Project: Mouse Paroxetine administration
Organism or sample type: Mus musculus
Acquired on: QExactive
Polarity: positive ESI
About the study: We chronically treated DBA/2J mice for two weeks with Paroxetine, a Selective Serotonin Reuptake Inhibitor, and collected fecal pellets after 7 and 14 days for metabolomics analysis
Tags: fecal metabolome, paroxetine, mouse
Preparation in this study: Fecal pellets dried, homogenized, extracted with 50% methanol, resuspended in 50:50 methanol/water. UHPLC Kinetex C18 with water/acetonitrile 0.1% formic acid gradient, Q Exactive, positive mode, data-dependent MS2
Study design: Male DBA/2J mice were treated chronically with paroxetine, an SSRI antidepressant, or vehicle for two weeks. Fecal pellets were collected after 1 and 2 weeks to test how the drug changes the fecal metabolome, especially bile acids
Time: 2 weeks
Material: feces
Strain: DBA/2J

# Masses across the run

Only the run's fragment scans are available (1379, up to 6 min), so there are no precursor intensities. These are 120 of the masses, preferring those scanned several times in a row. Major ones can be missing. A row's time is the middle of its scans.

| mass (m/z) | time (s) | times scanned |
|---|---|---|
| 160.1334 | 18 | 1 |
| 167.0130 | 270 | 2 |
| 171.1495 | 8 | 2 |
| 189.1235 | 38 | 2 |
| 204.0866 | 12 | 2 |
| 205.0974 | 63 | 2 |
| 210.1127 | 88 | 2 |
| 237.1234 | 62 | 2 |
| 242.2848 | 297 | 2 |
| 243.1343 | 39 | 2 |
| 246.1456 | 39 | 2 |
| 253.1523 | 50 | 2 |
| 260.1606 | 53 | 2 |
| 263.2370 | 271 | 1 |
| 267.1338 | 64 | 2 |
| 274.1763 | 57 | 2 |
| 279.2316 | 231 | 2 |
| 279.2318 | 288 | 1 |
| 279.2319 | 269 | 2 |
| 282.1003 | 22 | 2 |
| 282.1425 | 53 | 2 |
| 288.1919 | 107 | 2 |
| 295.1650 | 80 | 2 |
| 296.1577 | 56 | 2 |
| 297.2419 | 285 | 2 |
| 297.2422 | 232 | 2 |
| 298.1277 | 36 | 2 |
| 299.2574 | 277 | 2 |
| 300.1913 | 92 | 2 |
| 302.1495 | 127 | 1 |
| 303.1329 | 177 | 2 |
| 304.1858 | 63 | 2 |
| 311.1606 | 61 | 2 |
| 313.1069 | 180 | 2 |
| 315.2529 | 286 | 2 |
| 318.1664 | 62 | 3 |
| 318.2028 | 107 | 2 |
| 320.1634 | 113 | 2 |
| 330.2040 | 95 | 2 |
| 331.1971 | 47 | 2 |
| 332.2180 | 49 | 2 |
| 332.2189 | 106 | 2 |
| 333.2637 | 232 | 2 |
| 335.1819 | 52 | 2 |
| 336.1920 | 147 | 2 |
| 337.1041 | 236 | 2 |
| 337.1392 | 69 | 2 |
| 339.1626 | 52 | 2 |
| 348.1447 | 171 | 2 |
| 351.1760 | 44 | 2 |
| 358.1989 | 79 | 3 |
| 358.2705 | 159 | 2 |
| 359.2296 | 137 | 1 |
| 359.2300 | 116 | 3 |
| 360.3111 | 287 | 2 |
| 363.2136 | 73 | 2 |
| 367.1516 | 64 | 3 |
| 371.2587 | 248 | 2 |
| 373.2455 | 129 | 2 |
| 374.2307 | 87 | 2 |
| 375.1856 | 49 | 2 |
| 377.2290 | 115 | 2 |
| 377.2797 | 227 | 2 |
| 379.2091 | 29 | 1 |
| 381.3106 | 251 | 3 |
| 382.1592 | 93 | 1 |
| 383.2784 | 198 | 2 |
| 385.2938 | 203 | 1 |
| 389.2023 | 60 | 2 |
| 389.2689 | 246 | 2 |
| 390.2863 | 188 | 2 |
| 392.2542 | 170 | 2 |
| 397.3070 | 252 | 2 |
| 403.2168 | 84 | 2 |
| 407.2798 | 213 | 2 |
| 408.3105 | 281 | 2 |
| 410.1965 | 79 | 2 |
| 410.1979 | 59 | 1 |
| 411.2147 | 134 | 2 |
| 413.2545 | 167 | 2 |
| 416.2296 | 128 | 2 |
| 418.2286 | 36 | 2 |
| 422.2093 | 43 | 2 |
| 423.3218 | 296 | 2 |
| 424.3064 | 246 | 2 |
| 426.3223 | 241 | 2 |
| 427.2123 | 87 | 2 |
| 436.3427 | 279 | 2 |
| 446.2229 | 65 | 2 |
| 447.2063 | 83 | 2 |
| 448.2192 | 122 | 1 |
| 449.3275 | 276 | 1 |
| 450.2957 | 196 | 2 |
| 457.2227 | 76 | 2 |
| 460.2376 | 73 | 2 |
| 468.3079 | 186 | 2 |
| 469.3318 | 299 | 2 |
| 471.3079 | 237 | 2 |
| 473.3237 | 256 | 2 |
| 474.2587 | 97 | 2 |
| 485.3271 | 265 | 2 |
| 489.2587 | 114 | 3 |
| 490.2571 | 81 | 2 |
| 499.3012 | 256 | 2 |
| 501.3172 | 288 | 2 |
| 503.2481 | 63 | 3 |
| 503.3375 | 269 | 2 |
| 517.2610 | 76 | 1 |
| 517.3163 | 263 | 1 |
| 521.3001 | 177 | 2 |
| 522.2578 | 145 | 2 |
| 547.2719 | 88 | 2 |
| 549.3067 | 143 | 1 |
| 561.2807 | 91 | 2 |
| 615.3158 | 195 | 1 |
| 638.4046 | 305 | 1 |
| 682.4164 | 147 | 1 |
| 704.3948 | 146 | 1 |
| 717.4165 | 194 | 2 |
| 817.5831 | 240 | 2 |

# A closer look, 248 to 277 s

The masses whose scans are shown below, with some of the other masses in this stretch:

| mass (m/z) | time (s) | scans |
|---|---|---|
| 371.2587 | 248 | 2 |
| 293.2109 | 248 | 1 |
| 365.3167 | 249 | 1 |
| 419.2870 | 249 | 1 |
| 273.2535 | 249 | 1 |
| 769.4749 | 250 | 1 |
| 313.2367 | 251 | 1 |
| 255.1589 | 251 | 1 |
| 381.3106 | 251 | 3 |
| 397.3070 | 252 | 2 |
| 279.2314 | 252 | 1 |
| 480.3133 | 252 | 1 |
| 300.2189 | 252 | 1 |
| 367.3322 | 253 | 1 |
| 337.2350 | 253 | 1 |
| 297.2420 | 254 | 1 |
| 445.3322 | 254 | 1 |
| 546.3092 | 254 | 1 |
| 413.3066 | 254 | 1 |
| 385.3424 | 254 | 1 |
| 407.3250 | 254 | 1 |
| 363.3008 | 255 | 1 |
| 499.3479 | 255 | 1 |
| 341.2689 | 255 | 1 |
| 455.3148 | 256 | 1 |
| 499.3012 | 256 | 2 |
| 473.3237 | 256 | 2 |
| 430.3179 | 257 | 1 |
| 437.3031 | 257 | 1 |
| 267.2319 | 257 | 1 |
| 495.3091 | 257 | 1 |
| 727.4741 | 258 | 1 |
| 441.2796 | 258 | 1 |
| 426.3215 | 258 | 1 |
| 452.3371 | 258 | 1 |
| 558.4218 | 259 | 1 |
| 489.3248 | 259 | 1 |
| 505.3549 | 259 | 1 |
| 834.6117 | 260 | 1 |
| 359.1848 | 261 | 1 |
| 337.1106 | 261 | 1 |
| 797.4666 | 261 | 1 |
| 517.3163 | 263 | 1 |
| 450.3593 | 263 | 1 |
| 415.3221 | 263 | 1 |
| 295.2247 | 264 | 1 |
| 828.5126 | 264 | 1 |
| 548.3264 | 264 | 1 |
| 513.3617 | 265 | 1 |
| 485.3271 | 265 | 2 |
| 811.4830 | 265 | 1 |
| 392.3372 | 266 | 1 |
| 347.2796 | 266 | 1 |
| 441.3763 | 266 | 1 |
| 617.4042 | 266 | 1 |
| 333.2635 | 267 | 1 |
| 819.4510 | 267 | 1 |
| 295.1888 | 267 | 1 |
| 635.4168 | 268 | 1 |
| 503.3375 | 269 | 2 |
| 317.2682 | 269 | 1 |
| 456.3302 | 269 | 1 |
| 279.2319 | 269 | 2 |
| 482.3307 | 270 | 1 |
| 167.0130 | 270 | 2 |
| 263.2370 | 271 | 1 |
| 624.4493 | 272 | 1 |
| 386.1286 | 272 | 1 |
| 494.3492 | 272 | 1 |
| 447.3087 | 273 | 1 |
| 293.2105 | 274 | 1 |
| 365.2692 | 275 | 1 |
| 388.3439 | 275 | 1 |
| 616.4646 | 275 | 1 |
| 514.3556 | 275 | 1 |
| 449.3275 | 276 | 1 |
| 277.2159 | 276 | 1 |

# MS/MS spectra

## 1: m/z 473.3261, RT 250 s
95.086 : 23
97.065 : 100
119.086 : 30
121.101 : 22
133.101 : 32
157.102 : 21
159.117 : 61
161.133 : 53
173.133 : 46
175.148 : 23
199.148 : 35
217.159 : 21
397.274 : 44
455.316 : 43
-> The ion is C29H45O5+.
Peaks:
m/z 95.086 C7H11+
m/z 97.065 C6H9O+
m/z 119.086 C9H11+
m/z 121.101 C9H13+
m/z 133.101 C10H13+
m/z 157.102 C12H13+
m/z 159.117 C12H15+
m/z 161.133 C12H17+
m/z 173.133 C13H17+
m/z 175.148 C13H19+
m/z 199.148 C15H19+
m/z 217.159 C15H21O+
m/z 397.274 C26H37O3+ (C3H8O2 lost)
m/z 455.316 C29H43O4+ (H2O lost)

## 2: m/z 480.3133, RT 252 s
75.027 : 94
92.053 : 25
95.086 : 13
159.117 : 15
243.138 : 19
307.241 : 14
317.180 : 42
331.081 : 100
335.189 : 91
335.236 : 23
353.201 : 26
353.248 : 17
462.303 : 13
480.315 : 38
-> Likely formula C27H45NO4S ([M+H]+, ion C27H46NO4S+). Class: Steroids and steroid derivatives.
Peaks:
m/z 75.027 C3H7S+
m/z 92.053 C3H10NS+
m/z 95.086 C7H11+
m/z 159.117 C12H15+
m/z 243.138 C16H19O2+
m/z 317.180 C16H29O4S+ (C11H17N lost)
m/z 335.236 C24H31O+
m/z 353.201 C19H31NO3S+•
m/z 353.248 C24H33O2+
m/z 462.303 C27H44NO3S+ (H2O lost)
m/z 480.315 precursor
Structure candidates for C27H45NO4S [M+H]+, most likely first:
CSCCNC(=O)CCC(C)C1CCC2C3C(O)CC4CC(O)CCC4(C)C3CC(=O)C12C (in silico) 22%
not listed 78%

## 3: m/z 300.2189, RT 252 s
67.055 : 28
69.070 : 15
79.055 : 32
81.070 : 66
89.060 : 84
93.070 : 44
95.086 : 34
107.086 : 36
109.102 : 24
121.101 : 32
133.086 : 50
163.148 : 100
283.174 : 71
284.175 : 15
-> Likely formula C16H26O4 ([M+NH4]+, ion C16H30NO4+). This scan alone may not settle the call.
Peaks:
m/z 67.055 C5H7+
m/z 69.070 C5H9+
m/z 79.055 C6H7+
m/z 81.070 C6H9+
m/z 93.070 C7H9+
m/z 95.086 C7H11+
m/z 107.086 C8H11+ (C8H19NO4 lost)
m/z 109.102 C8H13+ (C8H17NO4 lost)
m/z 121.101 C9H13+ (C7H17NO4 lost)
m/z 163.148 C12H19+ (C4H11NO4 lost)

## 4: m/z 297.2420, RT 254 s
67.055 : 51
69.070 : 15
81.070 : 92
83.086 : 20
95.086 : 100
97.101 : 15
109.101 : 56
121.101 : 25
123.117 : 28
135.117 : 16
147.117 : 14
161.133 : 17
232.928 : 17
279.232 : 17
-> Tentatively the lipid FA 18:1;O2 (C18H34O4, [M+H-H2O]+).
Peaks:
m/z 67.055 C5H7+
m/z 69.070 C5H9+
m/z 81.070 C6H9+
m/z 83.086 C6H11+
m/z 95.086 C7H11+
m/z 97.101 C7H13+
m/z 109.101 C8H13+ (C10H20O3 lost)
m/z 121.101 C9H13+ (C9H20O3 lost)
m/z 123.117 C9H15+ (C9H18O3 lost)
m/z 135.117 C10H15+ (C8H18O3 lost)
m/z 147.117 C11H15+
m/z 161.133 C12H17+
m/z 279.232 C18H31O2+ (H2O lost)

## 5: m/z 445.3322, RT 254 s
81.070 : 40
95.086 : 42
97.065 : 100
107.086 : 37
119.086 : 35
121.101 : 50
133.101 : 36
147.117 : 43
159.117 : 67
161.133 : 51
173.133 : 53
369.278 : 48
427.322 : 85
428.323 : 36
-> Precursor loses H2O to 427.322. Fragments with one fitting formula: 173.133 C13H17+, 161.133 C12H17+, 159.117 C12H15+, 147.117 C11H15+, 133.101 C10H13+, 121.101 C9H13+, 119.086 C9H11+, 107.086 C8H11+, 95.086 C7H11+, 81.070 C6H9+.

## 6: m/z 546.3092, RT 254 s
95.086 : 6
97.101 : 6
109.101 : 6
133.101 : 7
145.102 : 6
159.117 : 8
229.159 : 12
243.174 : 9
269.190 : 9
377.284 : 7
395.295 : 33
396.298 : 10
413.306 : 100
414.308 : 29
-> Ion formula probably C27H48NO8S+.

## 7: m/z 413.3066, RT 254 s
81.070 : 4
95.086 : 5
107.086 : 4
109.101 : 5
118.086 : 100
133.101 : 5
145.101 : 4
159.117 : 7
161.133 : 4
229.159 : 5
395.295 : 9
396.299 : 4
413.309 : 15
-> The ion is C27H41O3+. Some main peaks are unassigned, so the spectrum may be mixed.

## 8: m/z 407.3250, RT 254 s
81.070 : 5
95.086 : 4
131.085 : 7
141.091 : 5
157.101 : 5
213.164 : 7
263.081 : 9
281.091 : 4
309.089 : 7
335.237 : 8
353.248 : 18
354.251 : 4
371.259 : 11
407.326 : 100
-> Ion formula probably C24H43N2O3+. This ion alone may not settle the call.

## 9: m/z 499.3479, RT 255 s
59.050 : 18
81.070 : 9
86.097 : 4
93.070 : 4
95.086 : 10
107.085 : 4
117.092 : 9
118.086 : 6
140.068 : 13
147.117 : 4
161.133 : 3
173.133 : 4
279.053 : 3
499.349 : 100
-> Fragments with one fitting formula: 173.133 C13H17+, 161.133 C12H17+, 147.117 C11H15+, 118.086 C5H12NO2+, 117.092 C6H13O2+, 107.085 C8H11+, 95.086 C7H11+, 93.070 C7H9+, 86.097 C5H12N+, 81.070 C6H9+, 59.050 C3H7O+. Commonly read as 86.097 (leucine or isoleucine immonium), though other structures fit.

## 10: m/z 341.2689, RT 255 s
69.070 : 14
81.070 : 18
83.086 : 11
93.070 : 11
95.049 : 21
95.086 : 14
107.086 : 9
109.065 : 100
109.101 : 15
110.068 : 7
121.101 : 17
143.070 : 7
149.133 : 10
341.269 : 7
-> The ion is C20H37O4+.
Peaks:
m/z 69.070 C5H9+
m/z 81.070 C6H9+
m/z 83.086 C6H11+
m/z 93.070 C7H9+
m/z 95.049 C6H7O+
m/z 95.086 C7H11+
m/z 107.086 C8H11+
m/z 109.065 C7H9O+
m/z 109.101 C8H13+
m/z 121.101 C9H13+
m/z 143.070 C7H11O3+ (C13H26O lost)
m/z 149.133 C11H17+ (C9H20O4 lost)
m/z 341.269 precursor

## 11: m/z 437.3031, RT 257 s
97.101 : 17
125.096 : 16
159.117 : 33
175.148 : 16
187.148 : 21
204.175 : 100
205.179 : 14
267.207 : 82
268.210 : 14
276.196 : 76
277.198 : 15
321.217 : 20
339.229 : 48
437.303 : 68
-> Ion formula probably C24H41N2O5+.
Peaks:
m/z 97.101 C7H13+
m/z 125.096 C8H13O+
m/z 159.117 C12H15+
m/z 175.148 C13H19+
m/z 187.148 C14H19+
m/z 204.175 C14H22N+
m/z 267.207 C15H27N2O2+ (C9H14O3 lost)
m/z 276.196 C17H26NO2+ (C7H15NO3 lost)
m/z 321.217 C18H29N2O3+ (C6H12O2 lost)
m/z 339.229 C18H31N2O4+ (C6H10O lost)
m/z 437.303 precursor

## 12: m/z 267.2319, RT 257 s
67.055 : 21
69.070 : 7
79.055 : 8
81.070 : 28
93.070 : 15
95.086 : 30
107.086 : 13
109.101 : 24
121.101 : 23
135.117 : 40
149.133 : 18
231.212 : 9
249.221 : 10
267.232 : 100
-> The ion is C17H31O2+.
Peaks:
m/z 67.055 C5H7+
m/z 69.070 C5H9+ (C12H22O2 lost)
m/z 79.055 C6H7+ (C11H24O2 lost)
m/z 81.070 C6H9+ (C11H22O2 lost)
m/z 93.070 C7H9+ (C10H22O2 lost)
m/z 95.086 C7H11+ (C10H20O2 lost)
m/z 107.086 C8H11+ (C9H20O2 lost)
m/z 109.101 C8H13+ (C9H18O2 lost)
m/z 121.101 C9H13+ (C8H18O2 lost)
m/z 135.117 C10H15+ (C7H16O2 lost)
m/z 149.133 C11H17+ (C6H14O2 lost)
m/z 231.212 C17H27+ (2 H2O lost)
m/z 249.221 C17H29O+ (H2O lost)
m/z 267.232 precursor

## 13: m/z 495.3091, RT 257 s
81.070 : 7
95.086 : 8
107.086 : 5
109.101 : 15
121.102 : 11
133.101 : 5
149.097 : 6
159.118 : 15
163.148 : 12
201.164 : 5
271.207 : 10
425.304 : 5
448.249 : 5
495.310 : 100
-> Fragments with one fitting formula: 163.148 C12H19+, 159.118 C12H15+, 149.097 C10H13O+, 133.101 C10H13+, 121.102 C9H13+, 109.101 C8H13+, 107.086 C8H11+, 95.086 C7H11+, 81.070 C6H9+.

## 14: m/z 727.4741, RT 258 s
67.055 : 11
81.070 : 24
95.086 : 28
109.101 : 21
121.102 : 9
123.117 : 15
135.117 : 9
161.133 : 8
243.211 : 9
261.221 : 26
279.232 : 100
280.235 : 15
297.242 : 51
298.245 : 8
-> Fragments with one fitting formula: 161.133 C12H17+, 135.117 C10H15+, 123.117 C9H15+, 121.102 C9H13+, 109.101 C8H13+, 95.086 C7H11+, 81.070 C6H9+, 67.055 C5H7+. Tentative formulas, best first: C50H63O4+ 0.21; C38H67N2O11+ 0.16.

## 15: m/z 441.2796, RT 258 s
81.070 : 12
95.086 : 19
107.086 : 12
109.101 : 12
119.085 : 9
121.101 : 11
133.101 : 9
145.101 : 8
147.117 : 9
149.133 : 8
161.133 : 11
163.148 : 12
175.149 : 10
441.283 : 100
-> Fragments with one fitting formula: 163.148 C12H19+, 161.133 C12H17+, 149.133 C11H17+, 147.117 C11H15+, 145.101 C11H13+, 133.101 C10H13+, 121.101 C9H13+, 119.085 C9H11+, 109.101 C8H13+, 107.086 C8H11+, 95.086 C7H11+, 81.070 C6H9+.

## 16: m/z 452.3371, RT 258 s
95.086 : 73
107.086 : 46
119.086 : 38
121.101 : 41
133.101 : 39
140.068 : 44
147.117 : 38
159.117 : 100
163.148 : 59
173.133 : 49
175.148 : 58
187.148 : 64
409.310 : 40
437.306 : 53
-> The ion is C26H46NO5+.
Peaks:
m/z 95.086 C7H11+
m/z 107.086 C8H11+
m/z 119.086 C9H11+
m/z 121.101 C9H13+
m/z 133.101 C10H13+
m/z 147.117 C11H15+
m/z 159.117 C12H15+
m/z 163.148 C12H19+
m/z 173.133 C13H17+
m/z 175.148 C13H19+
m/z 187.148 C14H19+

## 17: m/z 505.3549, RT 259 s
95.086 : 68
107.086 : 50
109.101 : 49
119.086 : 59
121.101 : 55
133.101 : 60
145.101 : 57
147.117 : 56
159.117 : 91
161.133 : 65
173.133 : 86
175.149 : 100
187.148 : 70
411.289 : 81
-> Likely formula C30H48O6 ([M+H]+, ion C30H49O6+). Class: Prenol lipids.
Peaks:
m/z 95.086 C7H11+
m/z 107.086 C8H11+
m/z 109.101 C8H13+
m/z 119.086 C9H11+
m/z 121.101 C9H13+
m/z 133.101 C10H13+
m/z 145.101 C11H13+
m/z 147.117 C11H15+
m/z 159.117 C12H15+
m/z 161.133 C12H17+
m/z 173.133 C13H17+
m/z 175.149 C13H19+
m/z 187.148 C14H19+
m/z 411.289 C27H39O3+
Structure candidates for C30H48O6 [M+H]+, most likely first:
Myrianthic acid, CC1CCC2(C(=O)O)CCC3(C)C(=CCC4C5(C)CC(O)C(O)C(C)(CO)C5CCC43C)C2C1(C)O 12%
1,2,3,19-Tetrahydroxyurs-12-en-28-oic acid, CC1CCC2(C(=O)O)CCC3(C)C(=CCC4C5(C)C(O)C(O)C(O)C(C)(C)C5CCC43C)C2C1(C)O 3%
not listed 85%

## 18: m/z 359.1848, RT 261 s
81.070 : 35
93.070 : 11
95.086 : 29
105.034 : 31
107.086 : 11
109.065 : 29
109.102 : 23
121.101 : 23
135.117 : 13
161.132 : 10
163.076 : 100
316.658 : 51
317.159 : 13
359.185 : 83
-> Likely formula C19H28O5 ([M+Na]+, ion C19H28NaO5+). This scan alone may not settle the call.
Peaks:
m/z 81.070 C6H9+
m/z 93.070 C7H9+
m/z 95.086 C7H11+
m/z 105.034 C7H5O+
m/z 107.086 C8H11+
m/z 109.065 C7H9O+
m/z 109.102 C8H13+
m/z 121.101 C9H13+
m/z 135.117 C10H15+
m/z 161.132 C12H17+ (C7H11NaO5 lost)
m/z 163.076 C10H11O2+ (C9H17NaO3 lost)
m/z 359.185 precursor

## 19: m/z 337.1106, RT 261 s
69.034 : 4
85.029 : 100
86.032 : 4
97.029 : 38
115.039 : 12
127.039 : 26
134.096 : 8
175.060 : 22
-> Fragments with one fitting formula: 134.096 C9H12N+, 115.039 C5H7O3+, 97.029 C5H5O2+, 85.029 C4H5O2+. Tentative formulas, best first: C17H21O5S+ 0.46; C11H22NaO10+ 0.28. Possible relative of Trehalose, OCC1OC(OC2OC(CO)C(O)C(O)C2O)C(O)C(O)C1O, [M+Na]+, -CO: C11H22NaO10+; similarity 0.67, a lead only.

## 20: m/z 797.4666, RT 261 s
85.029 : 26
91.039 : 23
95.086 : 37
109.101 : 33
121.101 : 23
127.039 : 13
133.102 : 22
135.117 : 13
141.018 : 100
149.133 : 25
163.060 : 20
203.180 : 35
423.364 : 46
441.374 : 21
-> [M+H]+ of C42H68O14; a weak lead is Soyasaponin III, CC1(C)CC(O)C2(C)CCC3(C)C(=CCC4C5(C)CCC(OC6OC(C(=O)O)C(O)C(O)C6OC6OC(CO)C(O)C(O)C6O)C(C)(CO)C5CCC43C)C2C1 or something close to it.
Peaks:
m/z 85.029 C4H5O2+
m/z 91.039 C3H7O3+
m/z 95.086 C7H11+
m/z 109.101 C8H13+
m/z 121.101 C9H13+
m/z 127.039 C6H7O3+
m/z 133.102 C10H13+
m/z 135.117 C10H15+
m/z 141.018 C6H5O4+
m/z 149.133 C11H17+
m/z 163.060 C6H11O5+
m/z 203.180 C15H23+
m/z 423.364 C30H47O+
m/z 441.374 C30H49O2+
Structure candidates for C42H68O14 [M+H]+, most likely first:
Soyasaponin III, CC1(C)CC(O)C2(C)CCC3(C)C(=CCC4C5(C)CCC(OC6OC(C(=O)O)C(O)C(O)C6OC6OC(CO)C(O)C(O)C6O)C(C)(CO)C5CCC43C)C2C1 29%
not listed 71%

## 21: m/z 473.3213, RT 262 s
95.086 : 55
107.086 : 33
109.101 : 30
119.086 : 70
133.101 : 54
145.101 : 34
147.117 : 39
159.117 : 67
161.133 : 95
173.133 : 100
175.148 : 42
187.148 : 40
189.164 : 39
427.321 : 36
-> Tentative formulas, best first: C24H45N2O7+ 0.68. Top candidate: [M+H]+ of C24H44N2O7. If C24H45N2O7+: fragments: 189.164 C14H21+, 187.148 C14H19+, 175.148 C13H19+, 173.133 C13H17+, 161.133 C12H17+, 159.117 C12H15+, 147.117 C11H15+, 145.101 C11H13+, 133.101 C10H13+, 119.086 C9H11+, 109.101 C8H13+, 107.086 C8H11+, 95.086 C7H11+.

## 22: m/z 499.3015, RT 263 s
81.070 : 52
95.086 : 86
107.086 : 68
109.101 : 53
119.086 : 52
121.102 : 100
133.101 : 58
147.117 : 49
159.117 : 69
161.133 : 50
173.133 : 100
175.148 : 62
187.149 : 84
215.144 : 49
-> The ion is C30H43O6+. Class: Prenol lipids.
Peaks:
m/z 81.070 C6H9+
m/z 95.086 C7H11+
m/z 107.086 C8H11+
m/z 109.101 C8H13+
m/z 119.086 C9H11+
m/z 121.102 C9H13+
m/z 133.101 C10H13+
m/z 147.117 C11H15+
m/z 159.117 C12H15+
m/z 161.133 C12H17+
m/z 173.133 C13H17+
m/z 175.148 C13H19+
m/z 187.149 C14H19+
m/z 215.144 C15H19O+

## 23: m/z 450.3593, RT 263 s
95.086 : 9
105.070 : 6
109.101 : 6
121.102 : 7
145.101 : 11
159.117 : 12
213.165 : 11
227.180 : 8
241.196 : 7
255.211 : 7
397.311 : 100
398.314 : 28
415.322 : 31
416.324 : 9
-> Likely formula C27H44O4 ([M+NH4]+, ion C27H48NO4+). Class: Steroids and steroid derivatives.
Peaks:
m/z 95.086 C7H11+
m/z 105.070 C8H9+
m/z 109.101 C8H13+
m/z 121.102 C9H13+
m/z 145.101 C11H13+
m/z 159.117 C12H15+
m/z 213.165 C16H21+
m/z 227.180 C17H23+
m/z 241.196 C18H25+
m/z 397.311 C27H41O2+ (2 H2O + NH3 lost)
m/z 415.322 C27H43O3+ (H2O + NH3 lost)
Structure candidates for C27H44O4 [M+NH4]+, most likely first:
3beta,7alpha-Dihydroxy-5-cholestenoate, CC(CCCC(C)C1CCC2C3C(O)C=C4CC(O)CCC4(C)C3CCC12C)C(=O)O 17%
CC(CCCC(C)C1CCC2C3=CCC4CC(O)CCC4(C)C3CC(O)C21C)C(=O)O (in silico) 3%
not listed 80%

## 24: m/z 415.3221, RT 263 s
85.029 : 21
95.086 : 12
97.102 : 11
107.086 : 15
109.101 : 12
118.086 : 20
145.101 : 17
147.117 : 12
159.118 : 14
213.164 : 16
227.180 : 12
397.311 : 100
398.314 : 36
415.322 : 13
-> Appears at about the same time as scan 23, and the two masses fit one molecule, C27H44O4, as [M+NH4]+ there and [M+H-H2O]+ here. Going by this scan only: Likely trihydroxycholestanoic acid, CC(CCCC(C)C1CCC2C3C(O)CC4CC(O)CCC4(C)C3CC(O)C12C)C(=O)O or a close isomer (C27H46O5, [M+H-2H2O]+). Class: Steroids and steroid derivatives.
Peaks:
m/z 85.029 C4H5O2+
m/z 95.086 C7H11+
m/z 97.102 C7H13+
m/z 107.086 C8H11+
m/z 109.101 C8H13+
m/z 145.101 C11H13+
m/z 147.117 C11H15+
m/z 159.118 C12H15+
m/z 213.164 C16H21+
m/z 227.180 C17H23+ (C10H20O3 lost)
m/z 397.311 C27H41O2+ (H2O lost)
m/z 415.322 precursor
Structure candidates for C27H46O5 [M+H-2H2O]+, most likely first:
trihydroxycholestanoic acid, CC(CCCC(C)C1CCC2C3C(O)CC4CC(O)CCC4(C)C3CC(O)C12C)C(=O)O 21%
CC(CCCC(C)C1CC(O)C2C3C(O)CC4CC(O)CCC4(C)C3CCC12C)C(=O)O 6%
CCC1C(O)C2C(CC(O)C3(C)C(C(C)CC(C)C(=O)O)CCC23)C2(C)CCC(O)CC12 4%
not listed 69%

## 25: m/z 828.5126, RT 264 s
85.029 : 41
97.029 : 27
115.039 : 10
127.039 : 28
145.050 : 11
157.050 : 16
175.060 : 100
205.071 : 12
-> Likely formula C43H70O14 ([M+NH4]+, ion C43H74NO14+).
Peaks:
m/z 85.029 C4H5O2+
m/z 97.029 C5H5O2+
m/z 115.039 C5H7O3+
m/z 127.039 C6H7O3+
m/z 145.050 C6H9O4+
m/z 157.050 C7H9O4+
m/z 175.060 C7H11O5+
m/z 205.071 C8H13O6+

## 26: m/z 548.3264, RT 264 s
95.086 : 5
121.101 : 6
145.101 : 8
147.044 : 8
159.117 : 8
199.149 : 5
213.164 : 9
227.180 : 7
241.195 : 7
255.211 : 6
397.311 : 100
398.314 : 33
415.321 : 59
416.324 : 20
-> Likely formula C27H46O8S ([M+NH4]+, ion C27H50NO8S+).

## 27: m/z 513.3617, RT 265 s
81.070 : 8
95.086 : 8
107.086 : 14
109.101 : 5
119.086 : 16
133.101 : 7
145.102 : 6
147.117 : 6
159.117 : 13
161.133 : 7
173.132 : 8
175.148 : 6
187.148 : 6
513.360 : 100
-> Fragments with one fitting formula: 173.132 C13H17+, 161.133 C12H17+, 159.117 C12H15+, 147.117 C11H15+, 145.102 C11H13+, 133.101 C10H13+, 119.086 C9H11+, 109.101 C8H13+, 107.086 C8H11+, 95.086 C7H11+, 81.070 C6H9+.

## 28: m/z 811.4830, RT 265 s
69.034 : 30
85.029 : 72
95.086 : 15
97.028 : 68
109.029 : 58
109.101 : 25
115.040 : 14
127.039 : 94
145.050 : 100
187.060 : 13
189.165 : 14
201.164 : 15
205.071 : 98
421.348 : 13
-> Appears at about the same time as scan 25, and the two masses fit one molecule, C43H70O14, as [M+NH4]+ there and [M+H]+ here. So this ion is probably C43H71O14+.
Peaks:
m/z 69.034 C4H5O+
m/z 85.029 C4H5O2+
m/z 95.086 C7H11+
m/z 97.028 C5H5O2+
m/z 109.029 C6H5O2+
m/z 109.101 C8H13+
m/z 115.040 C5H7O3+
m/z 127.039 C6H7O3+
m/z 145.050 C6H9O4+
m/z 187.060 C8H11O5+
m/z 189.165 C14H21+
m/z 201.164 C15H21+
m/z 205.071 C8H13O6+
m/z 421.348 C30H45O+

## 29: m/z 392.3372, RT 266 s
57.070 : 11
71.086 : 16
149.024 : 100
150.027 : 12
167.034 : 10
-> Fragments with one fitting formula: 71.086 C5H11+, 57.070 C4H9+.

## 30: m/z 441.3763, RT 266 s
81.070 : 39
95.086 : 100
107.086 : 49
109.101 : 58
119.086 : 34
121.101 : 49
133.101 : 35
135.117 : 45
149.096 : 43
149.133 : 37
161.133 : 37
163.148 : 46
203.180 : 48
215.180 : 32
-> The ion is C30H49O2+. Class: Prenol lipids.
Peaks:
m/z 81.070 C6H9+
m/z 95.086 C7H11+
m/z 107.086 C8H11+
m/z 109.101 C8H13+
m/z 119.086 C9H11+
m/z 121.101 C9H13+
m/z 133.101 C10H13+
m/z 135.117 C10H15+
m/z 149.096 C10H13O+
m/z 149.133 C11H17+
m/z 161.133 C12H17+
m/z 163.148 C12H19+
m/z 203.180 C15H23+
m/z 215.180 C16H23+

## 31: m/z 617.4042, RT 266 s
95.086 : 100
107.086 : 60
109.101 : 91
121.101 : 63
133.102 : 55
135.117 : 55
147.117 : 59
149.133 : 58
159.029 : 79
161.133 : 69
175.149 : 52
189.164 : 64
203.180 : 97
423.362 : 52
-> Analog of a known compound (CC(=O)OCC1(C)C(OC(C)=O)CCC2(C)CC3CCC4C(=CC(=O)C5C(C)(C)C(OC(C)=O)CCC45C)CC3(C)CC21); mass difference +18.0106, +H2O. Ion formula C36H57O8+. Suggests water added: a hydrated form, or a less dehydrated ion of the same compound.
Peaks:
m/z 95.086 C7H11+
m/z 107.086 C8H11+
m/z 109.101 C8H13+
m/z 121.101 C9H13+
m/z 133.102 C10H13+
m/z 135.117 C10H15+
m/z 147.117 C11H15+
m/z 149.133 C11H17+
m/z 159.029 C6H7O5+
m/z 161.133 C12H17+
m/z 175.149 C13H19+
m/z 189.164 C14H21+
m/z 203.180 C15H23+
m/z 423.362 C30H47O+ (C6H10O7 lost)

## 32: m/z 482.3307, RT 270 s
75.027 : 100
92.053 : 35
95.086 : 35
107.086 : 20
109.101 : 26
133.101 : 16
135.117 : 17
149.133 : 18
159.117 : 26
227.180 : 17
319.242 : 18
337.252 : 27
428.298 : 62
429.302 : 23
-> Likely formula C27H47NO4S ([M+H]+, ion C27H48NO4S+). Class: Steroids and steroid derivatives.
Peaks:
m/z 75.027 C3H7S+
m/z 92.053 C3H10NS+
m/z 95.086 C7H11+
m/z 107.086 C8H11+
m/z 109.101 C8H13+
m/z 133.101 C10H13+
m/z 135.117 C10H15+
m/z 149.133 C11H17+
m/z 159.117 C12H15+
m/z 227.180 C17H23+
m/z 319.242 C24H31+
m/z 337.252 C24H33O+
m/z 428.298 C27H42NOS+ (3 H2O lost)
Structure candidates for C27H47NO4S [M+H]+, most likely first:
CSCCNC(=O)CCC(C)C1CCC2C3C(O)CC4CC(O)CCC4(C)C3CC(O)C12C 45%
CSCCNC(=O)CCC(C)C1CCC2C3C(O)C(O)C4CC(O)CCC4(C)C3CCC12C 14%
CSCCNC(=O)CCC(C)C1C(O)CC2C3C(O)CC4CC(O)CCC4(C)C3CCC21C (in silico) 3%
not listed 38%

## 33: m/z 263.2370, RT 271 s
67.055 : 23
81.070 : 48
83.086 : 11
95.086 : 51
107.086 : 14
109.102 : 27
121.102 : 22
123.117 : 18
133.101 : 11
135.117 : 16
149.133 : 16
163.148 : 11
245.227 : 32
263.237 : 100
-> The ion is C18H31O+. Class: Fatty Acyls.
Peaks:
m/z 67.055 C5H7+ (C13H24O lost)
m/z 81.070 C6H9+ (C12H22O lost)
m/z 83.086 C6H11+ (C12H20O lost)
m/z 95.086 C7H11+ (C11H20O lost)
m/z 107.086 C8H11+ (C10H20O lost)
m/z 109.102 C8H13+ (C10H18O lost)
m/z 121.102 C9H13+ (C9H18O lost)
m/z 123.117 C9H15+ (C9H16O lost)
m/z 133.101 C10H13+ (C8H18O lost)
m/z 135.117 C10H15+ (C8H16O lost)
m/z 149.133 C11H17+ (C7H14O lost)
m/z 163.148 C12H19+ (C6H12O lost)
m/z 245.227 C18H29+ (H2O lost)
m/z 263.237 precursor

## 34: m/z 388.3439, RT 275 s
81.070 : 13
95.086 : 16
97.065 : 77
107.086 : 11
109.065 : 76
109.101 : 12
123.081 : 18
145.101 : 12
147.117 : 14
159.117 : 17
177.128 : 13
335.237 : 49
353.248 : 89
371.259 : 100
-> Ion formula probably C22H46NO4+. This scan alone may not settle the call.
Peaks:
m/z 81.070 C6H9+
m/z 95.086 C7H11+
m/z 97.065 C6H9O+
m/z 107.086 C8H11+
m/z 109.065 C7H9O+
m/z 109.101 C8H13+
m/z 123.081 C8H11O+
m/z 145.101 C11H13+
m/z 147.117 C11H15+
m/z 159.117 C12H15+
m/z 177.128 C12H17O+

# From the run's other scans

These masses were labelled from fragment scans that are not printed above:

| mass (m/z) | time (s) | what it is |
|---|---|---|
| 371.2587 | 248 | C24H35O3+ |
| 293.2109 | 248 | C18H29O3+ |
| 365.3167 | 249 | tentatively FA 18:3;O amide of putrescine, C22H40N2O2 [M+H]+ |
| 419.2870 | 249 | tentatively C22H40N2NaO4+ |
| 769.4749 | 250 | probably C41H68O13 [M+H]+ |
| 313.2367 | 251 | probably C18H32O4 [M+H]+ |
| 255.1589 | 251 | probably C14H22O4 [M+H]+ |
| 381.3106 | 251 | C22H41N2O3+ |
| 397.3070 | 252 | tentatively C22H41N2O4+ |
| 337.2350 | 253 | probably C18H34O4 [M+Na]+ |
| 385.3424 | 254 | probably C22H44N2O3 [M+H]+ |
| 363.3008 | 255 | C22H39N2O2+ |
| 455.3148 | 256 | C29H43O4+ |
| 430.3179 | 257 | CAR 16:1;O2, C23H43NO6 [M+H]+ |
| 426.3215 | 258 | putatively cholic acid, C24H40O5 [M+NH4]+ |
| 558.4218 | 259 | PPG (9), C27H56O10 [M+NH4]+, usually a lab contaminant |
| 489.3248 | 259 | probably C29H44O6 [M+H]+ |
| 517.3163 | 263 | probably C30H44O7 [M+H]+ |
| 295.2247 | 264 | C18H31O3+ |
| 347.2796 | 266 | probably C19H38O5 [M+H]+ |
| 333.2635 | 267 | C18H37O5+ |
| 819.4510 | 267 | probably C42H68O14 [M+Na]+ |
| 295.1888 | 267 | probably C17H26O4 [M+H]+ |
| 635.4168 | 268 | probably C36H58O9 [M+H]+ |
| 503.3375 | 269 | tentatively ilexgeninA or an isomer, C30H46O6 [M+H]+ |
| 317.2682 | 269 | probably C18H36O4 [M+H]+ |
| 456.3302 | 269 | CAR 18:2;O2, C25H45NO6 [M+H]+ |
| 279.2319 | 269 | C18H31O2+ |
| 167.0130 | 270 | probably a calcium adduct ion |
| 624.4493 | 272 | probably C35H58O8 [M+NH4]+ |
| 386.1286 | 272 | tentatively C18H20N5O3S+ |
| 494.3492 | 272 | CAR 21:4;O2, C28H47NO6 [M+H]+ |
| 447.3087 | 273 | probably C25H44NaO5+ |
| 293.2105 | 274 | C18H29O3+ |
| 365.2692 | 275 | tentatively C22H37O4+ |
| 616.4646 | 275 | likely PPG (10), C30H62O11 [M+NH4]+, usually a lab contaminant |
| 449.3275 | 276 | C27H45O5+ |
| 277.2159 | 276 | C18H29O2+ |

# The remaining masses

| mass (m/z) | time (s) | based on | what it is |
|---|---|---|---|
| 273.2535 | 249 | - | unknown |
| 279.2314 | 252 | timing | probably [M+H-2H2O]+ of the molecule that gives 297.2420 (tentatively FA 18:1;O2) |
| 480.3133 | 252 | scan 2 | probably C27H45NO4S [M+H]+ |
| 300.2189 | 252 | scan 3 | probably C16H26O4 [M+NH4]+ |
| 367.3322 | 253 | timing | probably [M+H-H2O]+ of the molecule that gives 385.3424 (C22H44N2O3) |
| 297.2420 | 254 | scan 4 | tentatively FA 18:1;O2, C18H34O4 [M+H-H2O]+ |
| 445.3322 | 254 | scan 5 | unknown |
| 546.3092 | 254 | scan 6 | tentatively C27H48NO8S+ |
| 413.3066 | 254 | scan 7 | probably C27H41O3+ (the spectrum may be mixed) |
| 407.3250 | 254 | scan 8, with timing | tentatively C24H43N2O3+, though it may just be [M+Na]+ of the molecule that gives 385.3424 (C22H44N2O3) |
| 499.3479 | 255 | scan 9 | unknown |
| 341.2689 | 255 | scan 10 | C20H37O4+ |
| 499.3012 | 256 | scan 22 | C30H43O6+ |
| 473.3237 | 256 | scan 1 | C29H45O5+ |
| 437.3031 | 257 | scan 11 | tentatively C24H41N2O5+ |
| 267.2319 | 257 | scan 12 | C17H31O2+ |
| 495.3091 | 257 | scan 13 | unknown |
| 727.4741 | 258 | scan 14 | unknown |
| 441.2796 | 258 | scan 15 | unknown |
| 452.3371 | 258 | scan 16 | C26H46NO5+ |
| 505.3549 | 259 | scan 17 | probably C30H48O6 [M+H]+ |
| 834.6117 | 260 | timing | probably [2M+NH4]+ of the molecule that gives 426.3215 (putatively cholic acid) |
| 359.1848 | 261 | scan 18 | probably C19H28O5 [M+Na]+ |
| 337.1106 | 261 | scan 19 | unknown |
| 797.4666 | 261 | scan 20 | tentatively Soyasaponin III or an isomer, C42H68O14 [M+H]+ |
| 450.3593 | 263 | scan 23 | probably C27H44O4 [M+NH4]+ |
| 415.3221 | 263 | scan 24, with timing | likely trihydroxycholestanoic acid or an isomer, C27H46O5 [M+H-2H2O]+, though it may just be [M+H-H2O]+ of the molecule that gives 450.3593 (C27H44O4) |
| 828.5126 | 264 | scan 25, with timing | probably [M+NH4]+ of the molecule that gives 811.4830 (C43H70O14) |
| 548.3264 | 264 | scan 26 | probably C27H46O8S [M+NH4]+ |
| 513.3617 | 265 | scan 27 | unknown |
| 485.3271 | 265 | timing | probably [M+H-H2O]+ of the molecule that gives 503.3375 (tentatively ilexgeninA or an isomer) |
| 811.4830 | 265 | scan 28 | probably C43H70O14 [M+H]+ |
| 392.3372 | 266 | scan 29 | unknown |
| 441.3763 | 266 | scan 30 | C30H49O2+ |
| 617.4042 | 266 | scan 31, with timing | probably [M+H-H2O]+ of the molecule that gives 635.4168 (C36H58O9) |
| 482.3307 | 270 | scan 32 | probably C27H47NO4S [M+H]+ |
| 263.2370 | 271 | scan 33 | C18H31O+ |
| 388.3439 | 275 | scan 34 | tentatively C22H46NO4+ |
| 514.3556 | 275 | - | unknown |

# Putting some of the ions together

- At 254 s, 2 masses probably come from one molecule, tentatively FA 18:1;O2 (C18H34O4): 297.2420 [M+H-H2O]+ and 279.2314 [M+H-2H2O]+.
- At 254 s, 2 masses probably come from one molecule, C22H44N2O3: 385.3424 [M+H]+ and 367.3322 [M+H-H2O]+.
- At 258 s, 2 masses probably come from one molecule, putatively cholic acid (C24H40O5): 426.3215 [M+NH4]+ and 834.6117 [2M+NH4]+.
- At 265 s, 2 masses probably come from one molecule, C43H70O14: 811.4830 [M+H]+ and 828.5126 [M+NH4]+.
- At 268 s, 2 masses probably come from one molecule, C36H58O9: 635.4168 [M+H]+ and 617.4042 [M+H-H2O]+.
- At 269 s, 2 masses probably come from one molecule, tentatively ilexgeninA or an isomer (C30H46O6): 503.3375 [M+H]+ and 485.3271 [M+H-H2O]+.